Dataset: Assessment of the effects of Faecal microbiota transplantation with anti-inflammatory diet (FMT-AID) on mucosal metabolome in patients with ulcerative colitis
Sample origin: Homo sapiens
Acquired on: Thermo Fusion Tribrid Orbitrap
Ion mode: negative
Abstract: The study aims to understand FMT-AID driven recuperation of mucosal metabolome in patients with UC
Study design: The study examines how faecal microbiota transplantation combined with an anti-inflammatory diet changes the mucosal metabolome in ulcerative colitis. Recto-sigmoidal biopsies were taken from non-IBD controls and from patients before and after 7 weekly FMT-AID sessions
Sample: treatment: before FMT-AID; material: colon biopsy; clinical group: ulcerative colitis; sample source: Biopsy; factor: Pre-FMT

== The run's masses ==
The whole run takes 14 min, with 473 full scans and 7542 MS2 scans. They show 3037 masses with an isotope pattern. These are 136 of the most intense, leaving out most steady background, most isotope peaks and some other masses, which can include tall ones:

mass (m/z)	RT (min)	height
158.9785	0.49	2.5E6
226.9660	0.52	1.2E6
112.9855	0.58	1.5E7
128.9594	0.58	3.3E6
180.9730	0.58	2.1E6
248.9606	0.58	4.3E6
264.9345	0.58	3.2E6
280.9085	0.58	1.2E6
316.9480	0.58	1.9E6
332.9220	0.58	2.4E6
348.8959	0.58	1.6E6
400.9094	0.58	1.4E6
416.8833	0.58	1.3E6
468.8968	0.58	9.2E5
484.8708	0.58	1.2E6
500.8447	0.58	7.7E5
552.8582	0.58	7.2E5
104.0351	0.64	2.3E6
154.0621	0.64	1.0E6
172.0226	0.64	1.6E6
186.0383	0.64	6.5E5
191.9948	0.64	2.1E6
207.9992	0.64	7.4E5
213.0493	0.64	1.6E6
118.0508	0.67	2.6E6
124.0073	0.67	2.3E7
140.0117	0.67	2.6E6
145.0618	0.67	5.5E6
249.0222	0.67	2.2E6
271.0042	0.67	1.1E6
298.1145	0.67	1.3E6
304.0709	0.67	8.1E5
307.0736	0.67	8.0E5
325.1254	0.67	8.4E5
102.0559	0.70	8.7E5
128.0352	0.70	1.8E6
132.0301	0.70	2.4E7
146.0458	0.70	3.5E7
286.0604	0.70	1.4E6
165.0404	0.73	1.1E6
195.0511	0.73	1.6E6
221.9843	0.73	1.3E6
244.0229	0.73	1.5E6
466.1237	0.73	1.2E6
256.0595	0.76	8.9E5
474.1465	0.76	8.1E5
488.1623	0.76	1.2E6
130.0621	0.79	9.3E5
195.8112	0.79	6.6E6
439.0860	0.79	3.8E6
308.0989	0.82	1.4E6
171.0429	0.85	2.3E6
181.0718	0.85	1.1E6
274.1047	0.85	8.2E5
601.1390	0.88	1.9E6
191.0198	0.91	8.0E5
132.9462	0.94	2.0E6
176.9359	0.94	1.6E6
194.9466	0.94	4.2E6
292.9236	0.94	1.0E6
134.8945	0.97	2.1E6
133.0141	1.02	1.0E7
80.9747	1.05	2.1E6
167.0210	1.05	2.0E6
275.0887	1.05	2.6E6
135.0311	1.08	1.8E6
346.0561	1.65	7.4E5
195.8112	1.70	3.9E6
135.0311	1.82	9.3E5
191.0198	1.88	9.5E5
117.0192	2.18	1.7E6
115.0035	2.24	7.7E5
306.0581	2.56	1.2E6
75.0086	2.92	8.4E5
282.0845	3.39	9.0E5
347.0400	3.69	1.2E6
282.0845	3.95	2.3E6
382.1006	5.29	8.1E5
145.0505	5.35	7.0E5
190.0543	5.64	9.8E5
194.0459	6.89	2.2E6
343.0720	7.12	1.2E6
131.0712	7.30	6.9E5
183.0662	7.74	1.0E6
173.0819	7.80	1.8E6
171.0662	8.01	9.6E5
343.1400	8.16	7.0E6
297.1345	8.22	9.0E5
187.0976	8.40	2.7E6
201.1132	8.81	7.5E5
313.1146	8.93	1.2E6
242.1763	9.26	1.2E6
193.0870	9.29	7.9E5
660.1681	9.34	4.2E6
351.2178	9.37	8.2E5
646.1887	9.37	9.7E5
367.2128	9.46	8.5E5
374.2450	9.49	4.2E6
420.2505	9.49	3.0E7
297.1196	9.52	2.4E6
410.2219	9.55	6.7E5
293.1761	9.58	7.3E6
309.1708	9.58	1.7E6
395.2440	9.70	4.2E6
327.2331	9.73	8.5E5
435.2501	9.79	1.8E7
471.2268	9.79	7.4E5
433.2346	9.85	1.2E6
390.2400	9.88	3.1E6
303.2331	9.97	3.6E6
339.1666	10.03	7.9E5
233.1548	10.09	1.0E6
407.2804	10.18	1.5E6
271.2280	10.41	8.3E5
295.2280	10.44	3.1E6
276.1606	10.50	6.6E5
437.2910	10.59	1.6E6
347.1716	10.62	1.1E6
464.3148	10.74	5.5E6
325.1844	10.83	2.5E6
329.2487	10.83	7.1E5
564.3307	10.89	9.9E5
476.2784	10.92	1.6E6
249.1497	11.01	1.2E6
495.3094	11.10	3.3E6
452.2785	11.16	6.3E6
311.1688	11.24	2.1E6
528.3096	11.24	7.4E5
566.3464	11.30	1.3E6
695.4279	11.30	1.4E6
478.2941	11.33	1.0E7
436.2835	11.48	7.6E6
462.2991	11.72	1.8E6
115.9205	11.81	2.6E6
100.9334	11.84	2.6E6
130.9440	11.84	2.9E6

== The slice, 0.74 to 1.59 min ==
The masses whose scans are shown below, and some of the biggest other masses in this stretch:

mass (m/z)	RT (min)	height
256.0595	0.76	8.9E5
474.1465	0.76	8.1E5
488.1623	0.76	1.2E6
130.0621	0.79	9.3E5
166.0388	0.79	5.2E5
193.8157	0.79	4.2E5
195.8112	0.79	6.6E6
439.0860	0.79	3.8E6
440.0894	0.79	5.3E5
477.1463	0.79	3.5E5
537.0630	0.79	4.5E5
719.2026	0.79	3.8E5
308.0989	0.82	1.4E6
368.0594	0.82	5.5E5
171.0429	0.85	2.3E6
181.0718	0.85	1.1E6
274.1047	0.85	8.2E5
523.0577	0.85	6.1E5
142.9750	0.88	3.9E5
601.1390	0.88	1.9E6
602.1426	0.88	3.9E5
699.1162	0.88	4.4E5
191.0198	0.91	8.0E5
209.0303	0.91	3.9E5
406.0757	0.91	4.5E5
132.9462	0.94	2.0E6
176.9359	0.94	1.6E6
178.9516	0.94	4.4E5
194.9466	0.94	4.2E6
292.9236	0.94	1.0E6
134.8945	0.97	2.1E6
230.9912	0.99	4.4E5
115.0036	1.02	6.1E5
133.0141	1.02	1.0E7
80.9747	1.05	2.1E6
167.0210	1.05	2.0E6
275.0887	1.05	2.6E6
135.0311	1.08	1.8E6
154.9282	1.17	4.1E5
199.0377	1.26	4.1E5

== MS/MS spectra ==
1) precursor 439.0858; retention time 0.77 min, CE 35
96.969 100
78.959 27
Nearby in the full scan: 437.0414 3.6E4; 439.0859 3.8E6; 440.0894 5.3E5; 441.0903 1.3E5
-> Ion C12H24O15P-, likely [M-H]- of C12H25O15P; structure open.
Ranked candidates for C12H25O15P [M-H]-:
- O=P(O)(O)OC(O)C(O)C(O)C(O)C(O)COC1OC(CO)C(O)C(O)C1O (in silico), p=0.07
- O=P(O)(O)OCC(O)C(O)C(O)C(O)C(O)OCC1OC(O)C(O)C(O)C1O (in silico), p=0.03
- something else, p=0.90
Peak assignments:
- 96.969 H2O4P-
- 78.959 O3P-

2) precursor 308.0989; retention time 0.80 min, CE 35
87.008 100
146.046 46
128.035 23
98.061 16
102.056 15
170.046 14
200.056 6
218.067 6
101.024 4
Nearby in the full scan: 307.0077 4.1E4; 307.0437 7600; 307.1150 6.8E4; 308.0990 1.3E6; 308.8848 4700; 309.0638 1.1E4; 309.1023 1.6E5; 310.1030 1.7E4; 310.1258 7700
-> Ion C11H18NO9-, likely [M-H]- of C11H19NO9; structure open. Class: Organooxygen compounds.
Peak assignments:
- 218.067 C8H12NO6- (C3H6O3 lost)
- 200.056 C8H10NO5-
- 170.046 C7H8NO4-
- 146.046 C5H8NO4-
- 128.035 C5H6NO3-
- 102.056 C4H8NO2-
- 98.061 C5H8NO-
- 87.008 C3H3O3-

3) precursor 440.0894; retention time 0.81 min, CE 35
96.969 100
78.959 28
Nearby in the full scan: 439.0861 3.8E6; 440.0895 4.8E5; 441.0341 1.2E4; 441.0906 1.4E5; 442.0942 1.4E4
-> Ion C12H24O15P-, likely [M-H]- of C12H25O15P; structure open. The selected precursor is its M+1 isotope peak.

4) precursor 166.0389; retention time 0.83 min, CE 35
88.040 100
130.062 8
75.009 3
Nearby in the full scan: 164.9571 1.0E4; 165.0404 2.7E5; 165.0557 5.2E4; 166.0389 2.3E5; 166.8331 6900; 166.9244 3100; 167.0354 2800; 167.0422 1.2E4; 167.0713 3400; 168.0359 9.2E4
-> Ion C4H9ClN3O2-, likely [M+Cl]- of C4H9N3O2; structure open. This ion alone may not settle the call.
Peak assignments:
- 130.062 C4H8N3O2- (HCl lost)
- 88.040 C3H6NO2- (CH3ClN2 lost)

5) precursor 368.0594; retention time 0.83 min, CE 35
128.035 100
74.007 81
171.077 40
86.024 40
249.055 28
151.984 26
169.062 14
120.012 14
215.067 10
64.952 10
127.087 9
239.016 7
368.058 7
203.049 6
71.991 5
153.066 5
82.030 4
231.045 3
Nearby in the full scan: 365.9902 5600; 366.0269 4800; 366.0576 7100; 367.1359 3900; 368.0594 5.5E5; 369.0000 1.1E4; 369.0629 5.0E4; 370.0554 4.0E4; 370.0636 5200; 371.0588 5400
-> Tentatively NC(CCC(=O)NC(CSSCC(N)C(=O)O)C(=O)O)C(=O)O (C11H19N3O7S2, [M-H]-). Class: Carboxylic acids and derivatives.
Ranked candidates for C11H19N3O7S2 [M-H]-:
- NC(CCC(=O)NC(CSSCC(N)C(=O)O)C(=O)O)C(=O)O, p=0.64
- gamma-glutamylcystine, NC(CCC(=O)C(SSCC(N)C(=O)O)C(N)C(=O)O)C(=O)O, p=0.05
- something else, p=0.31
Peak assignments:
- 368.058 precursor
- 249.055 C8H13N2O5S-
- 239.016 C6H11N2O4S2-
- 203.049 C7H11N2O3S-
- 171.077 C7H11N2O3-
- 169.062 C7H9N2O3-
- 153.066 C7H9N2O2-
- 128.035 C5H6NO3-
- 127.087 C6H11N2O-
- 120.012 C3H6NO2S-
- 86.024 C3H4NO2-
- 74.007 C2H4NS-
- 71.991 C2H2NS-
- 64.952 HS2-

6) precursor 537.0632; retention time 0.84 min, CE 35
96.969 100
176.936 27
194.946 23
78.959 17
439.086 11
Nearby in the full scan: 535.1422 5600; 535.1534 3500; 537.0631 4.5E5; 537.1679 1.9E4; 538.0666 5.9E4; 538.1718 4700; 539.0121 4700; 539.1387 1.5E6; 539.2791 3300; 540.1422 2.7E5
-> Likely inorganic or metal-containing ion.

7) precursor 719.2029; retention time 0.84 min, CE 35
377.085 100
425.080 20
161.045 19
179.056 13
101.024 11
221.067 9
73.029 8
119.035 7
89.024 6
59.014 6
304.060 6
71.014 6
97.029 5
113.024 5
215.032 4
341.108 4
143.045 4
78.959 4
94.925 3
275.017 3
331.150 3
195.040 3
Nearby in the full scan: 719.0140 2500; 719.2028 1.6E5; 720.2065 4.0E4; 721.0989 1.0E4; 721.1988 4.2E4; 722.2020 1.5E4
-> Formula only (level 4): C24H41N4O19P, [M-H]-.
Peak assignments:
- 304.060 C18H10NO4-
- 179.056 C6H11O6-
- 161.045 C6H9O5-
- 119.035 C4H7O4-
- 113.024 C5H5O3-
- 101.024 C4H5O3-
- 97.029 C5H5O2-
- 89.024 C3H5O3-
- 73.029 C3H5O2-
- 71.014 C3H3O2-
- 59.014 C2H3O2-

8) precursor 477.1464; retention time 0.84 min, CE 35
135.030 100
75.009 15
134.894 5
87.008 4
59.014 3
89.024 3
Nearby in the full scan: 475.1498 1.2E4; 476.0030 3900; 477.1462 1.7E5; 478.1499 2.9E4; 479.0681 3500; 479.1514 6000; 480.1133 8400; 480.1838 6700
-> Best ion formula, uncertain: C16H29O16-.
Peak assignments:
- 135.030 C4H7O5-
- 75.009 C2H3O3-

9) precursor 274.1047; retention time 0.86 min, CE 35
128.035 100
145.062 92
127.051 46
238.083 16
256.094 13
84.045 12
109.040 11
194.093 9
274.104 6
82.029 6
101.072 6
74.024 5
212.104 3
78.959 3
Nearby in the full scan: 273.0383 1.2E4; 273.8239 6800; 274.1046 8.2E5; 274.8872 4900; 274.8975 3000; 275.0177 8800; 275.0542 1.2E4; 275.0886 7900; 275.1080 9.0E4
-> Ion formula C10H16N3O6-; adduct and structure open.
Peak assignments:
- 274.104 precursor
- 256.094 C10H14N3O5- (H2O lost)
- 238.083 C10H12N3O4- (2 H2O lost)
- 194.093 C9H12N3O2- (CH4O4 lost)
- 145.062 C5H9N2O3-
- 128.035 C5H6NO3-
- 127.051 C5H7N2O2-
- 109.040 C5H5N2O-
- 101.072 C4H9N2O-
- 84.045 C4H6NO-
- 82.029 C4H4NO-
- 74.024 C2H4NO2-

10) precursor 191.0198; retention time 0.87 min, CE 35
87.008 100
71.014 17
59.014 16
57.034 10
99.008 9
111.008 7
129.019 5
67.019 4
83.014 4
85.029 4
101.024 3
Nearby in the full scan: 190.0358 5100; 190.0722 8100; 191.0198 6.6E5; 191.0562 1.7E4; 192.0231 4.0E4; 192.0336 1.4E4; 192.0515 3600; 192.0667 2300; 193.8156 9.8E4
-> Ion C6H7O7-, likely [M-H]- of C6H8O7; structure open.
Ranked candidates for C6H8O7 [M-H]-:
- O=C(O)C(=O)C(=O)C(O)C(O)CO, p=0.38
- something else, p=0.62
Peak assignments:
- 129.019 C5H5O4- (CH2O3 lost)
- 111.008 C5H3O3- (CH4O4 lost)
- 99.008 C4H3O3- (C2H4O4 lost)
- 87.008 C3H3O3-
- 85.029 C4H5O2-
- 83.014 C4H3O2-
- 71.014 C3H3O2-
- 67.019 C4H3O-
- 59.014 C2H3O2-
- 57.034 C3H5O-

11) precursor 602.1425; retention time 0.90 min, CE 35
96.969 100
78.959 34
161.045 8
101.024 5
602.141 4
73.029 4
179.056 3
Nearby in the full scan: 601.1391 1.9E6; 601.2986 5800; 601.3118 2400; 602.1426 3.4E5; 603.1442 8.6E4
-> Not annotated.

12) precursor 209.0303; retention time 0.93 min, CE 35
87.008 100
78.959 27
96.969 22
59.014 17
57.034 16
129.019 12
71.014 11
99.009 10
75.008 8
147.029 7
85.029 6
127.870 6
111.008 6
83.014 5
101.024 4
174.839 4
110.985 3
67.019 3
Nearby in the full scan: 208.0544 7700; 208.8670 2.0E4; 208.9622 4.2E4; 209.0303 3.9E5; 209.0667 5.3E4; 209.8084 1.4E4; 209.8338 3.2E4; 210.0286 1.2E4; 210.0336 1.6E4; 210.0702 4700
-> Ion formula C6H9O8-; adduct and structure open.
Peak assignments:
- 147.029 C5H7O5- (CH2O3 lost)
- 129.019 C5H5O4- (CH4O4 lost)
- 111.008 C5H3O3-
- 101.024 C4H5O3-
- 99.009 C4H3O3-
- 87.008 C3H3O3-
- 85.029 C4H5O2-
- 83.014 C4H3O2-
- 75.008 C2H3O3-
- 71.014 C3H3O2-
- 59.014 C2H3O2-
- 57.034 C3H5O-

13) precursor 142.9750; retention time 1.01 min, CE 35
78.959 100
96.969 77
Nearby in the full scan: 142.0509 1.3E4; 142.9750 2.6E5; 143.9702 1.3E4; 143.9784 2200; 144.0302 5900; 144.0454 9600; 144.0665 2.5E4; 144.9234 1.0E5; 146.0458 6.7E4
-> Best ion formula, uncertain: CH4O6P-.
Peak assignments:
- 96.969 H2O4P- (CH2O2 lost)
- 78.959 O3P- (CH2O2 + H2O lost)

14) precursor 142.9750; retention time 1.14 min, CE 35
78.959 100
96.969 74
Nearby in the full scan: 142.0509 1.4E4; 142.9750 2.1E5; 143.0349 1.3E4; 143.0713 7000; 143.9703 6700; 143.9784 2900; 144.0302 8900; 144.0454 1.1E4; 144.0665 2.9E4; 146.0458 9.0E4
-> Best ion formula, uncertain: CH4O6P-.
Peak assignments:
- 96.969 H2O4P- (CH2O2 lost)
- 78.959 O3P- (CH2O2 + H2O lost)

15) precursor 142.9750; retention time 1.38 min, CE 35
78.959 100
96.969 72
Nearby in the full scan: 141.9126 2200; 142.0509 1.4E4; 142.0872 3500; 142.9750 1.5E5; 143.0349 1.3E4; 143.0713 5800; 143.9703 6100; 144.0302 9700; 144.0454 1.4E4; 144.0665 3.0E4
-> Best ion formula, uncertain: CH4O6P-.
Peak assignments:
- 96.969 H2O4P- (CH2O2 lost)
- 78.959 O3P- (CH2O2 + H2O lost)

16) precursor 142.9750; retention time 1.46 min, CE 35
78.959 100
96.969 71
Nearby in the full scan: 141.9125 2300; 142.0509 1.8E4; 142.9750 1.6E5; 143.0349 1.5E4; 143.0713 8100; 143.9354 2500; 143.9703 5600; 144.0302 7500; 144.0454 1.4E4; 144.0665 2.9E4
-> Best ion formula, uncertain: CH4O6P-.
Peak assignments:
- 96.969 H2O4P- (CH2O2 lost)
- 78.959 O3P- (CH2O2 + H2O lost)

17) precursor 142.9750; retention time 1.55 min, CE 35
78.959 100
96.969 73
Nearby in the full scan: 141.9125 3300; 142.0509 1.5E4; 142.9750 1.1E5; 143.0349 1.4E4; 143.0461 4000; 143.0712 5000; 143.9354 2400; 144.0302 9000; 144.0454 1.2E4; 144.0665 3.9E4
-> Best ion formula, uncertain: CH4O6P-.
Peak assignments:
- 96.969 H2O4P- (CH2O2 lost)
- 78.959 O3P- (CH2O2 + H2O lost)

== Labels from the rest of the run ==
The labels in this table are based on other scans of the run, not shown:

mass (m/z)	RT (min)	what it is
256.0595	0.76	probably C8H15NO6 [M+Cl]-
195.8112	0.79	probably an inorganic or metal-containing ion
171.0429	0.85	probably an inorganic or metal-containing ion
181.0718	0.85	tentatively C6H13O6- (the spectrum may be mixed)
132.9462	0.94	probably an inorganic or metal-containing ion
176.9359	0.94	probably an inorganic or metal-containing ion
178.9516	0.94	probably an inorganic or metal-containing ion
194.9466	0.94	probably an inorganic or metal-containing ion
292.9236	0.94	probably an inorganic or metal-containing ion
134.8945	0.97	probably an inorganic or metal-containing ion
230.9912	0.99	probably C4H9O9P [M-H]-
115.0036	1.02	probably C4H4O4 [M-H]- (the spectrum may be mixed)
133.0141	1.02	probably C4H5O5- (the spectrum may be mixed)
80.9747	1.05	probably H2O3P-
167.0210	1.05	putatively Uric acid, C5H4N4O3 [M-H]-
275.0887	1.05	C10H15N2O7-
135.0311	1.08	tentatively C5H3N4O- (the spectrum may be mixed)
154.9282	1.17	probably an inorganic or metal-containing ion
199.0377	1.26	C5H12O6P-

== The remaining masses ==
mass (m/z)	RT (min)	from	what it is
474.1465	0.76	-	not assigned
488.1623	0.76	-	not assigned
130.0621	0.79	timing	probably [M-H]- of the molecule that gives 166.0388 (C4H9N3O2)
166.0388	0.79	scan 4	probably C4H9N3O2 [M+Cl]-
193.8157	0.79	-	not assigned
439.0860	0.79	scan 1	probably C12H25O15P [M-H]-
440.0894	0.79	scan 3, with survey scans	probably an isotope peak of 439.0860
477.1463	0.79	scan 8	tentatively C16H29O16-
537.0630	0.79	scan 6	probably an inorganic or metal-containing ion
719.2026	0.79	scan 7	probably C24H41N4O19P [M-H]-
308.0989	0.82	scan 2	probably C11H19NO9 [M-H]-
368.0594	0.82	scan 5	tentatively NC(CCC(=O)NC(CSSCC(N)C(=O)O)C(=O)O)C(=O)O, C11H19N3O7S2 [M-H]-
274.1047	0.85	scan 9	C10H16N3O6-
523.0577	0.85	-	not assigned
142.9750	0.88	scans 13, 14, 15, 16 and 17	tentatively CH4O6P-
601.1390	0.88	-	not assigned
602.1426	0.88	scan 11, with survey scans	probably an isotope peak of 601.1390
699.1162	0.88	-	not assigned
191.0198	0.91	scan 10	probably C6H8O7 [M-H]-
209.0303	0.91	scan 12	C6H9O8-
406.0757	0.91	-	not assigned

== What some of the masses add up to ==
- At 0.79 min, 2 masses probably come from one molecule, C4H9N3O2: 166.0388 [M+Cl]- and 130.0621 [M-H]-.